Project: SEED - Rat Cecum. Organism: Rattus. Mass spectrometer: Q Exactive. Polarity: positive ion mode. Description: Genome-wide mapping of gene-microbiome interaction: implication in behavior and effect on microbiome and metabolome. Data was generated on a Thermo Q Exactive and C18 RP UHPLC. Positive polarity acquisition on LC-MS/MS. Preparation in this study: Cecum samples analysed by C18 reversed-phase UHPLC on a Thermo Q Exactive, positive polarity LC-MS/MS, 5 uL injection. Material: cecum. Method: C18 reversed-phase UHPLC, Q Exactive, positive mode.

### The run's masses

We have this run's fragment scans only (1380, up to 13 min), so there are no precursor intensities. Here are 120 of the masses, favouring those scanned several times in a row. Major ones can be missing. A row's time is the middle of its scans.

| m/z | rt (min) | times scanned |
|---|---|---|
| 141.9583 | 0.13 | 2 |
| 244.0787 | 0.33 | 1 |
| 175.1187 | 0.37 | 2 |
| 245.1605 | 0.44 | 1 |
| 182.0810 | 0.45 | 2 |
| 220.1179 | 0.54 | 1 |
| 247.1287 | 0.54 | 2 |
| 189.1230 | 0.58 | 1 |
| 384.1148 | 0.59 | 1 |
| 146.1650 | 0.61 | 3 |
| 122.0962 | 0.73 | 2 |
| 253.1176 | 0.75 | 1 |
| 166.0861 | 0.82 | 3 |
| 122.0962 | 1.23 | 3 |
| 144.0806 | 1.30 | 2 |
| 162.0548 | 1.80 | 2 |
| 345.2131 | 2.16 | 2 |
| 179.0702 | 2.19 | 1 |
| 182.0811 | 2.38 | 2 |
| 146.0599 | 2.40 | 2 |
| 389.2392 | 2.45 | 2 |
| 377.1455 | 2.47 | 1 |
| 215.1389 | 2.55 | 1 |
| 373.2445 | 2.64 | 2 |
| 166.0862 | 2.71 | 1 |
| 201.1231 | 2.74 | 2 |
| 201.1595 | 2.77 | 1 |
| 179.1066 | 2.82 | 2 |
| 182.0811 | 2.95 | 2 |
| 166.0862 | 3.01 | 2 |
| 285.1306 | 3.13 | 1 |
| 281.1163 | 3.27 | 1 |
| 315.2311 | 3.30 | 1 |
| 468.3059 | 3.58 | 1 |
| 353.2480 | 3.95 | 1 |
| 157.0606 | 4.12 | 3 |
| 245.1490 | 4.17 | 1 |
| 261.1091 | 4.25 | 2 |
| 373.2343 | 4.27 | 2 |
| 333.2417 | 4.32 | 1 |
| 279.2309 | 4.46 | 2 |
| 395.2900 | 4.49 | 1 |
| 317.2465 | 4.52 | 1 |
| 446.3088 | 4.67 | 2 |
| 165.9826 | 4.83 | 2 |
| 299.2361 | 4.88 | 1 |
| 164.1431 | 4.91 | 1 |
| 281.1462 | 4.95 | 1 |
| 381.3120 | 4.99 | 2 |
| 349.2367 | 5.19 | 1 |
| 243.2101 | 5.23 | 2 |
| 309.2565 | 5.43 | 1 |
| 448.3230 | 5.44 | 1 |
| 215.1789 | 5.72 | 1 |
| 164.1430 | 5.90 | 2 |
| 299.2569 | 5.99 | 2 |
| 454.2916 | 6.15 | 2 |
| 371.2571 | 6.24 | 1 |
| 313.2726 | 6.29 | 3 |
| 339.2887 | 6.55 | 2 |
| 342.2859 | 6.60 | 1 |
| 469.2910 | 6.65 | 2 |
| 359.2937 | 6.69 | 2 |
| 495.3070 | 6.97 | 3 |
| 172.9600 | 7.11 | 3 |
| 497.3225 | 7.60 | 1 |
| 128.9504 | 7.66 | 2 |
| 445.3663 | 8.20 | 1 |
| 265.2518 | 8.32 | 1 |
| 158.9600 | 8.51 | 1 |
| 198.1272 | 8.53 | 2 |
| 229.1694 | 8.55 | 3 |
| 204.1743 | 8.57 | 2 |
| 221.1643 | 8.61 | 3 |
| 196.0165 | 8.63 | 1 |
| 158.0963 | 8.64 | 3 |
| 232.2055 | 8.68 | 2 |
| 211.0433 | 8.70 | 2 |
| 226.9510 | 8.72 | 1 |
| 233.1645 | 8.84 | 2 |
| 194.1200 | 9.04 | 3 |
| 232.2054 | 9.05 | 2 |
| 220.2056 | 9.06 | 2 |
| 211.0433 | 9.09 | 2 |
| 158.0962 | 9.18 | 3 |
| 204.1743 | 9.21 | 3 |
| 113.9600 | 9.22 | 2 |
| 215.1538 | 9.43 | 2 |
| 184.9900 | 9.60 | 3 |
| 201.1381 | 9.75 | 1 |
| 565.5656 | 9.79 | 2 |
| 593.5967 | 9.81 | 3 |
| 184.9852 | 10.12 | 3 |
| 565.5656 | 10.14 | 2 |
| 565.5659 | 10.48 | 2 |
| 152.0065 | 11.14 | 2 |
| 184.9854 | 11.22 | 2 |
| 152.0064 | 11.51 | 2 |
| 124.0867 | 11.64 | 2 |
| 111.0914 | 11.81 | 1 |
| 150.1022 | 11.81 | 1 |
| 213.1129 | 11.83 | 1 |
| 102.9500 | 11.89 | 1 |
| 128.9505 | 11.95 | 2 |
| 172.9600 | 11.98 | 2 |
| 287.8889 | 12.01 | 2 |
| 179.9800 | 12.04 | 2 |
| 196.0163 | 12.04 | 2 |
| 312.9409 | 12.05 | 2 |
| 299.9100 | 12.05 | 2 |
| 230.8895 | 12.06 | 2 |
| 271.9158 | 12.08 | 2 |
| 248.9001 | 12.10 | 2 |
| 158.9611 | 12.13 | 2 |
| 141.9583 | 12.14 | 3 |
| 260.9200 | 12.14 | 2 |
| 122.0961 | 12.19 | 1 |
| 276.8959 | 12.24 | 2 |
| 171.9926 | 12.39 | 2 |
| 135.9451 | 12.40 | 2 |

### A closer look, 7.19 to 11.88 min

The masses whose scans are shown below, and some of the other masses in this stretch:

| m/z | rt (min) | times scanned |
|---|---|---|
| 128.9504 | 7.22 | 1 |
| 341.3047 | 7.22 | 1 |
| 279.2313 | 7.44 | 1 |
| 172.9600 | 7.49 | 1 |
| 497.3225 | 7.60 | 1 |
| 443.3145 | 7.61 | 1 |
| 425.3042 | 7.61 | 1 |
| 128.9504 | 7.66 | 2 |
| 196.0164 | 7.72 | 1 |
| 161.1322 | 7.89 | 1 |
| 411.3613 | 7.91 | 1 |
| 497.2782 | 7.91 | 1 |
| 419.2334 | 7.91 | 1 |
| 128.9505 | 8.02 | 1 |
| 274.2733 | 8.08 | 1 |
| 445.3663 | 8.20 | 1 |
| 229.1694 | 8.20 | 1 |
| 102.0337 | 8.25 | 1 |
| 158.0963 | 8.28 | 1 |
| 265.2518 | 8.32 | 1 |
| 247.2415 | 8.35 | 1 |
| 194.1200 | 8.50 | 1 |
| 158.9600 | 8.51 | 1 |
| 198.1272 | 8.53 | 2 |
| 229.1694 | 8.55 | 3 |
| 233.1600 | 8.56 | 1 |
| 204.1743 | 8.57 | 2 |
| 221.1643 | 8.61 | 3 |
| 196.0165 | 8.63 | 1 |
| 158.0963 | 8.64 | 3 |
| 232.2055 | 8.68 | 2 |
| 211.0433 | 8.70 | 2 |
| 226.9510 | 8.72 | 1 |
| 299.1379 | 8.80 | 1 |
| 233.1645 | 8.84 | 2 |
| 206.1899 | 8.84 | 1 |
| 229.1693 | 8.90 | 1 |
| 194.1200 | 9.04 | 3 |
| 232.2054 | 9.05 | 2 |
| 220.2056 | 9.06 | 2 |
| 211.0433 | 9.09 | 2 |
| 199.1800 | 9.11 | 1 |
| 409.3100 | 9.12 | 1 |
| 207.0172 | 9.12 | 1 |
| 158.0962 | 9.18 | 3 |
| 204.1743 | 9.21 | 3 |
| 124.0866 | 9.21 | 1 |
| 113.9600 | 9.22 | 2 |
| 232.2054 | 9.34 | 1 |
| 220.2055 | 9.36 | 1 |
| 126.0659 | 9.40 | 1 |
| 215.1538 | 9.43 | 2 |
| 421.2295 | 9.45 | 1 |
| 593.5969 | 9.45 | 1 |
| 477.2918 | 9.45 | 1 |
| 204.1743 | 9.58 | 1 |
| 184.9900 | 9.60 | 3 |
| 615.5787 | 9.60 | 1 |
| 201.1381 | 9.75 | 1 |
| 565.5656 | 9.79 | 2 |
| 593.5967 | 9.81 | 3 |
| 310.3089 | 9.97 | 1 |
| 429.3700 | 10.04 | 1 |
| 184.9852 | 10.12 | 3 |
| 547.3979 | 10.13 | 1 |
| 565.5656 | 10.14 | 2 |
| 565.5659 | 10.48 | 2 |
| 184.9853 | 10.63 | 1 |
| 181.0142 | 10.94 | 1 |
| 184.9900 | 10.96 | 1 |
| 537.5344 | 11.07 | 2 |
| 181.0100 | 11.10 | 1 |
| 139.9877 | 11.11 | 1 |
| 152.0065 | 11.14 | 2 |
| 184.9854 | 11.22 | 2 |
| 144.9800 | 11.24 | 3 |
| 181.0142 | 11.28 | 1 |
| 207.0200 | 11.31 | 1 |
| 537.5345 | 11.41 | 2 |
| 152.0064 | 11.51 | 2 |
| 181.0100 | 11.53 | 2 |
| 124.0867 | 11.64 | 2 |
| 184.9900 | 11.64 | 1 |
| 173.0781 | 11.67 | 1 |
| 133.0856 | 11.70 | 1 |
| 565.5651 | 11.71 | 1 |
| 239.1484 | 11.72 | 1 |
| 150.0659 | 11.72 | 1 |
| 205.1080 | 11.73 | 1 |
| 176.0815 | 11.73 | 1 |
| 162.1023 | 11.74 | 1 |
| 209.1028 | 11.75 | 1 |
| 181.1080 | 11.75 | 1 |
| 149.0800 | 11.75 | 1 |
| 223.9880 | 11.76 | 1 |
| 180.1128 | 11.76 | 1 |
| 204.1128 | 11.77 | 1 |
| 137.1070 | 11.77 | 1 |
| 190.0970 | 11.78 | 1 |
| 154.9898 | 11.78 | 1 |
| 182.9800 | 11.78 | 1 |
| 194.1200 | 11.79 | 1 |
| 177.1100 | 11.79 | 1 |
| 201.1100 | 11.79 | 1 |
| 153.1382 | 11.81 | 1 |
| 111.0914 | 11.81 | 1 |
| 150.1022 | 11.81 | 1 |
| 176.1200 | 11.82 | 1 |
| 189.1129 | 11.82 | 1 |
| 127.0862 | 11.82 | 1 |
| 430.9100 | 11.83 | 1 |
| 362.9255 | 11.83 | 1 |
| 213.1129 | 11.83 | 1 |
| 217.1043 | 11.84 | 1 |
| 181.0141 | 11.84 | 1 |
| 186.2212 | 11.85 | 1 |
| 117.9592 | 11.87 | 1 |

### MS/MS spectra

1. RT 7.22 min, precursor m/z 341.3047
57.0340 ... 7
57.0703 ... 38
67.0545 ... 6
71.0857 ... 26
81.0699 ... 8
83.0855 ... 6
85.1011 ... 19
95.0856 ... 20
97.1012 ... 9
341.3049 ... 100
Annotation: Ion formula C21H41O3+; adduct and structure open. Class: Glycerolipids.
Assigned peaks:
  341.3049: C21H41O3+ precursor
  97.1012: C7H13+
  95.0856: C7H11+
  85.1011: C6H13+
  83.0855: C6H11+
  81.0699: C6H9+
  71.0857: C5H11+
  67.0545: C5H7+
  57.0703: C4H9+
  57.0340: C3H5O+

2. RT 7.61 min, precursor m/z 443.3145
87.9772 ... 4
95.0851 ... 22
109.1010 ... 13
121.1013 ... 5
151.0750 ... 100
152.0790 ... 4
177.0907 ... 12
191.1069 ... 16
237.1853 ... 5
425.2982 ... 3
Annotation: Ion formula C28H43O4+; adduct and structure open.
Assigned peaks:
  237.1853: C15H25O2+
  191.1069: C12H15O2+
  177.0907: C11H13O2+
  151.0750: C9H11O2+
  121.1013: C9H13+
  109.1010: C8H13+
  95.0851: C7H11+

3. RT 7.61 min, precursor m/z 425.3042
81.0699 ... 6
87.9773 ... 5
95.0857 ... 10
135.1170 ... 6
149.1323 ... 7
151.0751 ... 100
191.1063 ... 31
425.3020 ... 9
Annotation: Ion formula C28H41O3+; adduct and structure open.
Assigned peaks:
  425.3020: C28H41O3+ precursor
  191.1063: C12H15O2+
  151.0751: C9H11O2+
  149.1323: C11H17+
  135.1170: C10H15+
  95.0857: C7H11+
  81.0699: C6H9+

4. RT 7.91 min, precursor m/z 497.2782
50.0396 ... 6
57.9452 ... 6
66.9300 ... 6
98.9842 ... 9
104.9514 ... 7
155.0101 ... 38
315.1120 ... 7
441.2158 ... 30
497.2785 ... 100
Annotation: Best ion formula, uncertain: C24H41N4O5S+. A better scan would help confirm this.

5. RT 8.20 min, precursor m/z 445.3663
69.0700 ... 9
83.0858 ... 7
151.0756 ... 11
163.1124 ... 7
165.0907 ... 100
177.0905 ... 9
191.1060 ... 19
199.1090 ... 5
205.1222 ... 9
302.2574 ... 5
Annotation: Ion formula C29H49O3+; adduct and structure open. Class: Prenol lipids.
Assigned peaks:
  205.1222: C13H17O2+
  191.1060: C12H15O2+
  177.0905: C11H13O2+
  165.0907: C10H13O2+
  163.1124: C11H15O+
  151.0756: C9H11O2+
  83.0858: C6H11+
  69.0700: C5H9+

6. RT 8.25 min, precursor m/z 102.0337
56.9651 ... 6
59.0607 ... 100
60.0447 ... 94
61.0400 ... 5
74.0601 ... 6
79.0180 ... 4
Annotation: No annotation.

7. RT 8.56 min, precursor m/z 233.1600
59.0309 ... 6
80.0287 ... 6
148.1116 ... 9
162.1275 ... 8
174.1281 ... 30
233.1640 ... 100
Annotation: Not annotated.

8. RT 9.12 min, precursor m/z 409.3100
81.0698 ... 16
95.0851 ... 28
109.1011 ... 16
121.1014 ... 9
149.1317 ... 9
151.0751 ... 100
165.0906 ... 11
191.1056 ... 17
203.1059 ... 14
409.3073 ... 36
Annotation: Ion formula C28H41O2+; adduct and structure open.
Assigned peaks:
  409.3073: C28H41O2+ precursor
  203.1059: C13H15O2+
  191.1056: C12H15O2+
  165.0906: C10H13O2+
  151.0751: C9H11O2+
  149.1317: C11H17+
  121.1014: C9H13+
  109.1011: C8H13+
  95.0851: C7H11+
  81.0698: C6H9+

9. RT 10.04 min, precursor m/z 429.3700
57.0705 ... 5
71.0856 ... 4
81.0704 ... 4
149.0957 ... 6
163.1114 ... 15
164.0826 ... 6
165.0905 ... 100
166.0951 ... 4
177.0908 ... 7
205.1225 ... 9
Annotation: Ion formula C29H49O2+; adduct and structure open. Class: Prenol lipids.
Assigned peaks:
  205.1225: C13H17O2+
  177.0908: C11H13O2+
  165.0905: C10H13O2+
  163.1114: C11H15O+
  149.0957: C10H13O+
  81.0704: C6H9+
  71.0856: C5H11+
  57.0705: C4H9+
Structure candidates for C29H48O2 [M+H]+, most likely first:
  Cc1c(C)c2c(c(C)c1O)CCC(C)(C=CCC(C)CCCC(C)CCCC(C)C)O2 26%
  something else 74%

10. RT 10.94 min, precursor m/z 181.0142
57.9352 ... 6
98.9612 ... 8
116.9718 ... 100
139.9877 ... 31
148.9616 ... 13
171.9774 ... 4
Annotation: Reads as inorganic or metal-containing ion.

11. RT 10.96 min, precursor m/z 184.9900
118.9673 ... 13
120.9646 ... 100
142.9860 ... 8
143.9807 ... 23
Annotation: Reads as inorganic or metal-containing ion.

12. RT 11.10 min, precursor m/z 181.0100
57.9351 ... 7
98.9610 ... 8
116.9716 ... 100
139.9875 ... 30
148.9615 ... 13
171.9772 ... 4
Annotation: Reads as inorganic or metal-containing ion.

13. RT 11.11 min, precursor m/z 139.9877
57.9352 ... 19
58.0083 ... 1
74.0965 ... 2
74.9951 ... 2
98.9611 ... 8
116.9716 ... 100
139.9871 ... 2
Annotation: Reads as inorganic or metal-containing ion. A better scan would help confirm this.

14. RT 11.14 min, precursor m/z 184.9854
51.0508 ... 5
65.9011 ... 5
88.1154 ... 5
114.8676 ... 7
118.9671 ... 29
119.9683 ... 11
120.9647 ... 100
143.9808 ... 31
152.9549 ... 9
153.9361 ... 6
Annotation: Reads as inorganic or metal-containing ion.

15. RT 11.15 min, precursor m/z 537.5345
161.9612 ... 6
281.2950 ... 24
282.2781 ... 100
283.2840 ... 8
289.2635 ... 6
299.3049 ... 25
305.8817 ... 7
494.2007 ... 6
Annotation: [M+H]+ of C34H68N2O2; a weak lead is N-[2-(hexadecanoylamino)ethyl]hexadecanamide, CCCCCCCCCCCCCCCC(=O)NCCNC(=O)CCCCCCCCCCCCCCC or something close to it. Class: Fatty Acyls.
Assigned peaks:
  299.3049: C18H39N2O+
  289.2635: C19H33N2+
  282.2781: C18H36NO+
  281.2950: C18H37N2+

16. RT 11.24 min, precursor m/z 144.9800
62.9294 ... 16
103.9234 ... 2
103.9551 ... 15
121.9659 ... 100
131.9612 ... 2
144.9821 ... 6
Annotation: Reads as inorganic or metal-containing ion. A better scan would help confirm this.

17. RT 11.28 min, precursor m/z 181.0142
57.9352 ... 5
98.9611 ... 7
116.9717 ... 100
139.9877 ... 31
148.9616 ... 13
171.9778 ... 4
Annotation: Reads as inorganic or metal-containing ion.

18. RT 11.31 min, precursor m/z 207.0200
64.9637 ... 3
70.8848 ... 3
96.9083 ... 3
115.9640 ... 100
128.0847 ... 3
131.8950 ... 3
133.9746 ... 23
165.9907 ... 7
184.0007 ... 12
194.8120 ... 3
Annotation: Reads as inorganic or metal-containing ion. A better scan would help confirm this.

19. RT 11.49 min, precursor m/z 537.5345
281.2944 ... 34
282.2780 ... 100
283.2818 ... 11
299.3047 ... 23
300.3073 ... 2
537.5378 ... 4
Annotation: [M+H]+ of C34H68N2O2; a weak lead is N-[2-(hexadecanoylamino)ethyl]hexadecanamide, CCCCCCCCCCCCCCCC(=O)NCCNC(=O)CCCCCCCCCCCCCCC or something close to it. Class: Fatty Acyls.
Assigned peaks:
  537.5378: C34H69N2O2+ precursor
  299.3047: C18H39N2O+
  282.2780: C18H36NO+
  281.2944: C18H37N2+

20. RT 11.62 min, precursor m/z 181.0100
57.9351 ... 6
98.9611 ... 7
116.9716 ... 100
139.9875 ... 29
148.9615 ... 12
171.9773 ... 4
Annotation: Reads as inorganic or metal-containing ion.

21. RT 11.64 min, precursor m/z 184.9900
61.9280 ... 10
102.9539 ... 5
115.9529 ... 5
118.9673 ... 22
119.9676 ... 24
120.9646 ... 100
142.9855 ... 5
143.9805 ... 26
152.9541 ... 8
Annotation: Reads as inorganic or metal-containing ion.

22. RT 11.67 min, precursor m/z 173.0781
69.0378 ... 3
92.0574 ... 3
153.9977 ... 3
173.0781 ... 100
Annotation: Reads as inorganic or metal-containing ion. A better scan would help confirm this.

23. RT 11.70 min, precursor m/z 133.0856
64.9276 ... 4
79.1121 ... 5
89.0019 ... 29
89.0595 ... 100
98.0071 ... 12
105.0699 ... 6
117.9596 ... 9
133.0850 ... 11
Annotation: Formula candidates: C6H13O3+ 0.09. By mass alone: 89.0595 C4H9O2+. Possible markers: 89.0595 (polyethylene glycol unit).

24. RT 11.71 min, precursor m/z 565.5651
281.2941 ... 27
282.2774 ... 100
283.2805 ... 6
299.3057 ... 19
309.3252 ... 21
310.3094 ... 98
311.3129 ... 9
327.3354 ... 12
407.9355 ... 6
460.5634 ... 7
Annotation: Ion formula C36H73N2O2+; adduct and structure open. Class: Fatty Acyls.
Assigned peaks:
  327.3354: C20H43N2O+
  310.3094: C20H40NO+
  309.3252: C20H41N2+
  299.3057: C18H39N2O+
  281.2941: C18H37N2+

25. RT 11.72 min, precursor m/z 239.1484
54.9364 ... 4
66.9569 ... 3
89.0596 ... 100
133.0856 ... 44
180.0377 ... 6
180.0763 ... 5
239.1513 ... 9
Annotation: Tentatively pentaethylene glycol, OCCOCCOCCOCCOCCO (C10H22O6, [M+H]+). Class: Organooxygen compounds.
Assigned peaks:
  133.0856: C6H13O3+
  89.0596: C4H9O2+
Structure candidates for C10H22O6 [M+H]+, most likely first:
  pentaethylene glycol, OCCOCCOCCOCCOCCO 56%
  something else 44%

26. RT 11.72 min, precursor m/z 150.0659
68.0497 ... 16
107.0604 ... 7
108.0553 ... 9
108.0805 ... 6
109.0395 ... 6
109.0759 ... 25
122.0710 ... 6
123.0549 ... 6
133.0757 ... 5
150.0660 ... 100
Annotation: Best ion formula, uncertain: C7H8N3O+.
Assigned peaks:
  150.0660: C7H8N3O+ precursor
  123.0549: C6H7N2O+ (loss of HCN)
  122.0710: C6H8N3+ (loss of CO)
  109.0395: C5H5N2O+ (loss of C2H3N)
  108.0553: C5H6N3+ (loss of C2H2O)
  107.0604: C6H7N2+ (loss of HNCO)
  68.0497: C4H6N+ (loss of C3H2N2O)

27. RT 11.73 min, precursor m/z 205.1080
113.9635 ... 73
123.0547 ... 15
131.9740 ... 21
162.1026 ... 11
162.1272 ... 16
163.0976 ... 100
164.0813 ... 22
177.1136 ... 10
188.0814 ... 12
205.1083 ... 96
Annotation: Ion formula C10H13N4O+; adduct and structure open. This ion alone may not settle the call.
Assigned peaks:
  205.1083: C10H13N4O+ precursor
  188.0814: C10H10N3O+ (loss of NH3)
  164.0813: C8H10N3O+ (loss of C2H3N)
  163.0976: C8H11N4+ (loss of C2H2O)
  162.1026: C9H12N3+ (loss of HNCO)
  123.0547: C6H7N2O+ (loss of C4H6N2)

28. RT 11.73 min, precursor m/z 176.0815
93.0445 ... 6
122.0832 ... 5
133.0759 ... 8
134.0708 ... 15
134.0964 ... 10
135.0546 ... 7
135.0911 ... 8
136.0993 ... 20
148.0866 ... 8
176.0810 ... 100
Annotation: Ion formula C9H10N3O+; adduct and structure open.
Assigned peaks:
  176.0810: C9H10N3O+ precursor
  148.0866: C8H10N3+ (loss of CO)
  135.0546: C7H7N2O+ (loss of C2H3N)
  134.0708: C7H8N3+ (loss of C2H2O)
  133.0759: C8H9N2+ (loss of HNCO)
  122.0832: C7H10N2+•
  93.0445: C5H5N2+ (loss of C4H5NO)

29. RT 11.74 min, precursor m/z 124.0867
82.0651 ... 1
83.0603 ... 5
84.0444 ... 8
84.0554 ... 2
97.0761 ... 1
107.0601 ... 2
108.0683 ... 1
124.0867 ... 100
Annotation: Ion formula C6H10N3+; adduct and structure open. Class: Diazines.
Assigned peaks:
  124.0867: C6H10N3+ precursor
  107.0601: C6H7N2+ (loss of NH3)
  97.0761: C5H9N2+ (loss of HCN)
  84.0554: C3H6N3+ (loss of C3H4)
  83.0603: C4H7N2+ (loss of C2H3N)
  82.0651: C5H8N+ (loss of CH2N2)

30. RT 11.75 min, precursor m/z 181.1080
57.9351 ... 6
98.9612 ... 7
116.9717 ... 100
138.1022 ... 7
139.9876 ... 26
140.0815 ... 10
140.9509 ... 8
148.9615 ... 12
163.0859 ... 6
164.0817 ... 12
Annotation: Best ion formula, uncertain: C8H13N4O+. This ion alone may not settle the call. Some main peaks are unassigned, so the spectrum may be mixed.

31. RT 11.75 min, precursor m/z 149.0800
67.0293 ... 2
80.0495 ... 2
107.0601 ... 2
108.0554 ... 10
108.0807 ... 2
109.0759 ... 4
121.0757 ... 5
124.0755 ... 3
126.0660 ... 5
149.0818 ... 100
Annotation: By mass alone: 121.0757 C7H9N2+, 108.0554 C5H6N3+, 107.0601 C6H7N2+, 80.0495 C5H6N+, 67.0293 C3H3N2+.

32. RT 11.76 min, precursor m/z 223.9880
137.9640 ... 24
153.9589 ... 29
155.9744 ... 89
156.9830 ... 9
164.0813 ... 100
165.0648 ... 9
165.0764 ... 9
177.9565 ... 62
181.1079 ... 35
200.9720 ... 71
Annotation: Reads as inorganic or metal-containing ion.

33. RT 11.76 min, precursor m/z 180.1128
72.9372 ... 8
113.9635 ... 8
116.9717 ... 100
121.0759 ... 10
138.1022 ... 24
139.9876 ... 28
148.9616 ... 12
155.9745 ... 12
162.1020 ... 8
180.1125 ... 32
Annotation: Best ion formula, uncertain: C9H14N3O+. A better scan would help confirm this. Some main peaks are unassigned, so the spectrum may be mixed.

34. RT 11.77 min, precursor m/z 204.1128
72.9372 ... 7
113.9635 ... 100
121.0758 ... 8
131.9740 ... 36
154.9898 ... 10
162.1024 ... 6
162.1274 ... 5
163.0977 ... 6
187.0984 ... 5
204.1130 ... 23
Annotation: Best ion formula, uncertain: C11H14N3O+. This spectrum alone may not be enough to confirm it. Some main peaks are unassigned, so the spectrum may be mixed.

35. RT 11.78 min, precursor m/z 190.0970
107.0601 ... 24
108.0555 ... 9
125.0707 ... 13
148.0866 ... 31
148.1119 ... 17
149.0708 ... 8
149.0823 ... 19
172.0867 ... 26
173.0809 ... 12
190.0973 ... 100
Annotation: Likely formula C10H11N3O ([M+H]+, ion C10H12N3O+).
Assigned peaks:
  190.0973: C10H12N3O+ precursor
  172.0867: C10H10N3+ (loss of H2O)
  149.0823: C9H11NO+•
  149.0708: C8H9N2O+ (loss of C2H3N)
  148.0866: C8H10N3+ (loss of C2H2O)
  125.0707: C6H9N2O+ (loss of C4H3N)
  108.0555: C5H6N3+ (loss of C5H6O)
  107.0601: C6H7N2+ (loss of C4H5NO)
Structure candidates for C10H11N3O [M+H]+, most likely first:
  Cc1cc(C)n2c(=O)cc(C)nc2n1 (in silico) 10%
  something else 90%

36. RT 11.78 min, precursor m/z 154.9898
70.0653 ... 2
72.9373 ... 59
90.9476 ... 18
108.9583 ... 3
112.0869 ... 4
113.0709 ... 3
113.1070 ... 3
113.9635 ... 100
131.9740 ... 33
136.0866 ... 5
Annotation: Reads as inorganic or metal-containing ion.

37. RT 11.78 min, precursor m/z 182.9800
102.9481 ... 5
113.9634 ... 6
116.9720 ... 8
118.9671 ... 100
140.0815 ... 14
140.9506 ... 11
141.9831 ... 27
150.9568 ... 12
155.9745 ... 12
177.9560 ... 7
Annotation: Reads as inorganic or metal-containing ion.

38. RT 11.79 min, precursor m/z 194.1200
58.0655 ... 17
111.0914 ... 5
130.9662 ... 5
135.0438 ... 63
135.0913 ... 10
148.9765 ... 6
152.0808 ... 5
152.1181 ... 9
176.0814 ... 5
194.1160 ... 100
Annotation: By mass alone: 58.0655 C3H8N+.

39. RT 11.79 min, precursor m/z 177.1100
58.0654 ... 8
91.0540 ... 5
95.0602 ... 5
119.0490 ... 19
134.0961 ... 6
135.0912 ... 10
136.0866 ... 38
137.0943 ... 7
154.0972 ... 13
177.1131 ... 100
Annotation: By mass alone: 95.0602 C5H7N2+, 58.0654 C3H8N+.

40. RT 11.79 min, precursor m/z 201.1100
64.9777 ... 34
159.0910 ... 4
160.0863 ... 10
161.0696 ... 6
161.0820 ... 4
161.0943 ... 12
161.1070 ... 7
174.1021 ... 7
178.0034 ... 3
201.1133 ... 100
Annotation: Best ion formula, uncertain: C11H13N4+.
Assigned peaks:
  201.1133: C11H13N4+ precursor
  174.1021: C10H12N3+ (loss of HCN)
  161.1070: C10H13N2+ (loss of CN2)
  161.0943: C9H11N3+•
  161.0820: C8H9N4+ (loss of C3H4)
  160.0863: C9H10N3+ (loss of C2H3N)
  159.0910: C10H11N2+ (loss of CH2N2)

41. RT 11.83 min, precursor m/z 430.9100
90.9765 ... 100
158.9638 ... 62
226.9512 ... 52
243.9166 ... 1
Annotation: Reads as salt cluster ion.

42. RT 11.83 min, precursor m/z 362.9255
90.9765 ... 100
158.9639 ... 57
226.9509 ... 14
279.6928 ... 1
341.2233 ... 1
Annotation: Reads as salt cluster ion.

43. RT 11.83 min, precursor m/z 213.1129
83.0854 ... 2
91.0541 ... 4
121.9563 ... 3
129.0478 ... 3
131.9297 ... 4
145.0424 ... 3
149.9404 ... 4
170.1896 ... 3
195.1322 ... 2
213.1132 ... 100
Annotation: Best ion formula, uncertain: C12H13N4+. A better scan would help confirm this.

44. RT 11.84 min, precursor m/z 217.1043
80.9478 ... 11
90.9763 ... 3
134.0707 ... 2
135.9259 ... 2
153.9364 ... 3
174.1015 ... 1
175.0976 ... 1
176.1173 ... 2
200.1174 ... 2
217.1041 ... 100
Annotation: Reads as inorganic or metal-containing ion. A better scan would help confirm this.

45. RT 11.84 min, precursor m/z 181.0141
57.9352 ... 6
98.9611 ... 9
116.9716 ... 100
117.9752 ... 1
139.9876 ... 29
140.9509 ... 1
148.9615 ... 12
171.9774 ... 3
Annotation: Reads as inorganic or metal-containing ion.

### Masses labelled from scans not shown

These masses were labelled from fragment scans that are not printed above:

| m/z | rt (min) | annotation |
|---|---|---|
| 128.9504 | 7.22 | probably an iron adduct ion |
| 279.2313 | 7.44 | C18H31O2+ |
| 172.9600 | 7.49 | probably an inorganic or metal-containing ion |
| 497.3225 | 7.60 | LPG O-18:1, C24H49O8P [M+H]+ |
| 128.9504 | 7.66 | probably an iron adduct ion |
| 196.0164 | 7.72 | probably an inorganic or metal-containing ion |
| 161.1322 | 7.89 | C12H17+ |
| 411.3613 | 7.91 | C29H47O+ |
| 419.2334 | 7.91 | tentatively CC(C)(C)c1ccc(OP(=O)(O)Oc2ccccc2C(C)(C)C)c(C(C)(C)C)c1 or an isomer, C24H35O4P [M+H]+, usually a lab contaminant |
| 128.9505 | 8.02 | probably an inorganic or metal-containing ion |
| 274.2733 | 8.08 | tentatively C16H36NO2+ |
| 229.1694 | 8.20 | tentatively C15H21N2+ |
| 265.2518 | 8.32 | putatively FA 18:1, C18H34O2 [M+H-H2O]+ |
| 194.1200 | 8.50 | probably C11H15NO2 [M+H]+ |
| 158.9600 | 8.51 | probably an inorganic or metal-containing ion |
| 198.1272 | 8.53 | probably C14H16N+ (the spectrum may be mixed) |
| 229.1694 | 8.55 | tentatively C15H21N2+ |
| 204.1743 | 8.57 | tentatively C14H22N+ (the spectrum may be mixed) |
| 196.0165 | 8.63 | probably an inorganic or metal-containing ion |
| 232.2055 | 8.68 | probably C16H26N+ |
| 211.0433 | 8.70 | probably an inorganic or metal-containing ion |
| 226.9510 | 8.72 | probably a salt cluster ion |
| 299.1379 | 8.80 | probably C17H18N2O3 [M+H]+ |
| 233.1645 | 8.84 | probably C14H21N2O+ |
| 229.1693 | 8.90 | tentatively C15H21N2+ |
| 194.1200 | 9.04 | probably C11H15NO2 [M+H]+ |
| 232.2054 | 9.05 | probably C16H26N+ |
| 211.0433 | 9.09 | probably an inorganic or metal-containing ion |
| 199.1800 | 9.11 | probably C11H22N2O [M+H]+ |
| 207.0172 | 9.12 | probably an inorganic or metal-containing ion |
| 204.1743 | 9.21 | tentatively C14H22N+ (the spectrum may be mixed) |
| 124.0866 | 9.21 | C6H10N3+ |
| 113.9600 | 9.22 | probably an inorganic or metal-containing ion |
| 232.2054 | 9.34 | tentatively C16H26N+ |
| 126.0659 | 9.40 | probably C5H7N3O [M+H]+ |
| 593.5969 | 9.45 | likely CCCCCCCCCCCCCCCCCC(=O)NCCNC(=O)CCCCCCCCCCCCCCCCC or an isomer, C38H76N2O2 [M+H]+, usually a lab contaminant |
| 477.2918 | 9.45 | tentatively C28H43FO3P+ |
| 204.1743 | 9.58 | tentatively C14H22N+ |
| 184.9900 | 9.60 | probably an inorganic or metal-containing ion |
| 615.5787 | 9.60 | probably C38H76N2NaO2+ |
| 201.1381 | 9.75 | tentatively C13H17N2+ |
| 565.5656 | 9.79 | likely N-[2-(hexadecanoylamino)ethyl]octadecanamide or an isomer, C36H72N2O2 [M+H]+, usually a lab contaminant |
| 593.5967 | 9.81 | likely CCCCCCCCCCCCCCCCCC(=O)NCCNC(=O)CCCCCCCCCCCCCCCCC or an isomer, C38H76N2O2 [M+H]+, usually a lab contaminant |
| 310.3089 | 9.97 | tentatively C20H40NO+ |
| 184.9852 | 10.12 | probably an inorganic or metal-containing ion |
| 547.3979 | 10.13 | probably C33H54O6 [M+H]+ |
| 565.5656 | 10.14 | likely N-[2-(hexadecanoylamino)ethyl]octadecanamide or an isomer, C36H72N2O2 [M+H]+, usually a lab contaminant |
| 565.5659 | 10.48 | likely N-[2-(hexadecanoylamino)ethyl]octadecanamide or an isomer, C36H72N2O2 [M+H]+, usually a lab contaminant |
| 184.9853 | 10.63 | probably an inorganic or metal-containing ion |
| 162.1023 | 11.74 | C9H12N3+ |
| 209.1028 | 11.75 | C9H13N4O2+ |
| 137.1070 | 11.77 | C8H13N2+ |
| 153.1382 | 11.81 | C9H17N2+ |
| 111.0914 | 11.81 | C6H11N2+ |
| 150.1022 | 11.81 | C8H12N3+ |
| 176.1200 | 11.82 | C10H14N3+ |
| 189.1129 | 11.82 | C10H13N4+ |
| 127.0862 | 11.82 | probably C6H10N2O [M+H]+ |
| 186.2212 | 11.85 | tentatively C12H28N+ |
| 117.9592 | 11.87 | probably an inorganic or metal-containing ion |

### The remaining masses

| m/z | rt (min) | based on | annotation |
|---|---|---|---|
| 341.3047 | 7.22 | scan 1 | C21H41O3+ |
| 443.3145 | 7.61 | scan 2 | C28H43O4+ |
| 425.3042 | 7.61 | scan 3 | C28H41O3+ |
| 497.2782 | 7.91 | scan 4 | tentatively C24H41N4O5S+ |
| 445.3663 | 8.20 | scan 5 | C29H49O3+ |
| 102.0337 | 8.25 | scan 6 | unknown |
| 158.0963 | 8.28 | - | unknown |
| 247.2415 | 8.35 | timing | probably [M+H-2H2O]+ of the molecule that gives 265.2518 (putatively FA 18:1) |
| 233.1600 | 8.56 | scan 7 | unknown |
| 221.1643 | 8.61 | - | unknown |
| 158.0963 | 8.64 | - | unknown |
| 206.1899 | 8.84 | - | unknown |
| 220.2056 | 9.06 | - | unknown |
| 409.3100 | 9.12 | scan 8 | C28H41O2+ |
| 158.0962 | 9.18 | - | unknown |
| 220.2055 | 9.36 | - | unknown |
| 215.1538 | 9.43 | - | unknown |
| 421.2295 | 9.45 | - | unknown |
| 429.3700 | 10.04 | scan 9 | C29H49O2+ |
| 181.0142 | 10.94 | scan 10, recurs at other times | probably an inorganic or metal-containing ion (perhaps background, or a peak's tail) |
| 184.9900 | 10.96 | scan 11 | probably an inorganic or metal-containing ion |
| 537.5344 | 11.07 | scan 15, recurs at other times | tentatively N-[2-(hexadecanoylamino)ethyl]hexadecanamide or an isomer, C34H68N2O2 [M+H]+, usually a lab contaminant (perhaps background, or a peak's tail) |
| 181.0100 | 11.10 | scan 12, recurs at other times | probably an inorganic or metal-containing ion (perhaps background, or a peak's tail) |
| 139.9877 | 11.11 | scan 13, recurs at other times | probably an inorganic or metal-containing ion (perhaps background, or a peak's tail) |
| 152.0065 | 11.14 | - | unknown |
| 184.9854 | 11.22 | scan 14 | probably an inorganic or metal-containing ion |
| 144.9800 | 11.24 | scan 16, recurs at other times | probably an inorganic or metal-containing ion (perhaps background, or a peak's tail) |
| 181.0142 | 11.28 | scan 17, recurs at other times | probably an inorganic or metal-containing ion (perhaps background, or a peak's tail) |
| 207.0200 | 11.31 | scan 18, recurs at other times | probably an inorganic or metal-containing ion (perhaps background, or a peak's tail) |
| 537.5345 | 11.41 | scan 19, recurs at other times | tentatively N-[2-(hexadecanoylamino)ethyl]hexadecanamide or an isomer, C34H68N2O2 [M+H]+, usually a lab contaminant (perhaps background, or a peak's tail) |
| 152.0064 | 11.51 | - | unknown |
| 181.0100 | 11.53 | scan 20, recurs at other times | probably an inorganic or metal-containing ion (perhaps background, or a peak's tail) |
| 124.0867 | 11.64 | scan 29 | C6H10N3+ |
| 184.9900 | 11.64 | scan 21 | probably an inorganic or metal-containing ion |
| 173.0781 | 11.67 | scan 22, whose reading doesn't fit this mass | unknown |
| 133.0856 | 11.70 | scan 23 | unknown |
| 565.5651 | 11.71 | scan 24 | C36H73N2O2+ |
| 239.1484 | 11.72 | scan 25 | tentatively pentaethylene glycol, C10H22O6 [M+H]+, usually a lab contaminant |
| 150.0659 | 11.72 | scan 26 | tentatively C7H8N3O+ |
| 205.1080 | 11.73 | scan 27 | probably C10H13N4O+ |
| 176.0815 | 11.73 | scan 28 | C9H10N3O+ |
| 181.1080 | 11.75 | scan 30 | tentatively C8H13N4O+ (the spectrum may be mixed) |
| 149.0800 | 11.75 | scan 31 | unknown |
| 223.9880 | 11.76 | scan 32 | probably an inorganic or metal-containing ion |
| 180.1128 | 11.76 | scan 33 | tentatively C9H14N3O+ (the spectrum may be mixed) |
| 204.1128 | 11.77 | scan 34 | tentatively C11H14N3O+ (the spectrum may be mixed) |
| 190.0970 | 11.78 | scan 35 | probably C10H11N3O [M+H]+ |
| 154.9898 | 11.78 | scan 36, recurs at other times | probably an inorganic or metal-containing ion (perhaps background, or a peak's tail) |
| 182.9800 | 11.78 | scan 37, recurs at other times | probably an inorganic or metal-containing ion (perhaps background, or a peak's tail) |
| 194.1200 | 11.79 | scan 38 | unknown |
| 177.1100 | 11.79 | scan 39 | unknown |
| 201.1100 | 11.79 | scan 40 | tentatively C11H13N4+ |
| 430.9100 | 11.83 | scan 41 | probably a salt cluster ion |
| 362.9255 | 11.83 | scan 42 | probably a salt cluster ion |
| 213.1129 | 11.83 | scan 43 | tentatively C12H13N4+ |
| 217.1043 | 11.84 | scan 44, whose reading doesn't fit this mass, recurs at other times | unknown (perhaps background, or a peak's tail) |
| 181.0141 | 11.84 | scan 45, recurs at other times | probably an inorganic or metal-containing ion (perhaps background, or a peak's tail) |

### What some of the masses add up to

- At 8.32 min, 2 masses probably come from one molecule, putatively FA 18:1 (C18H34O2): 265.2518 [M+H-H2O]+ and 247.2415 [M+H-2H2O]+.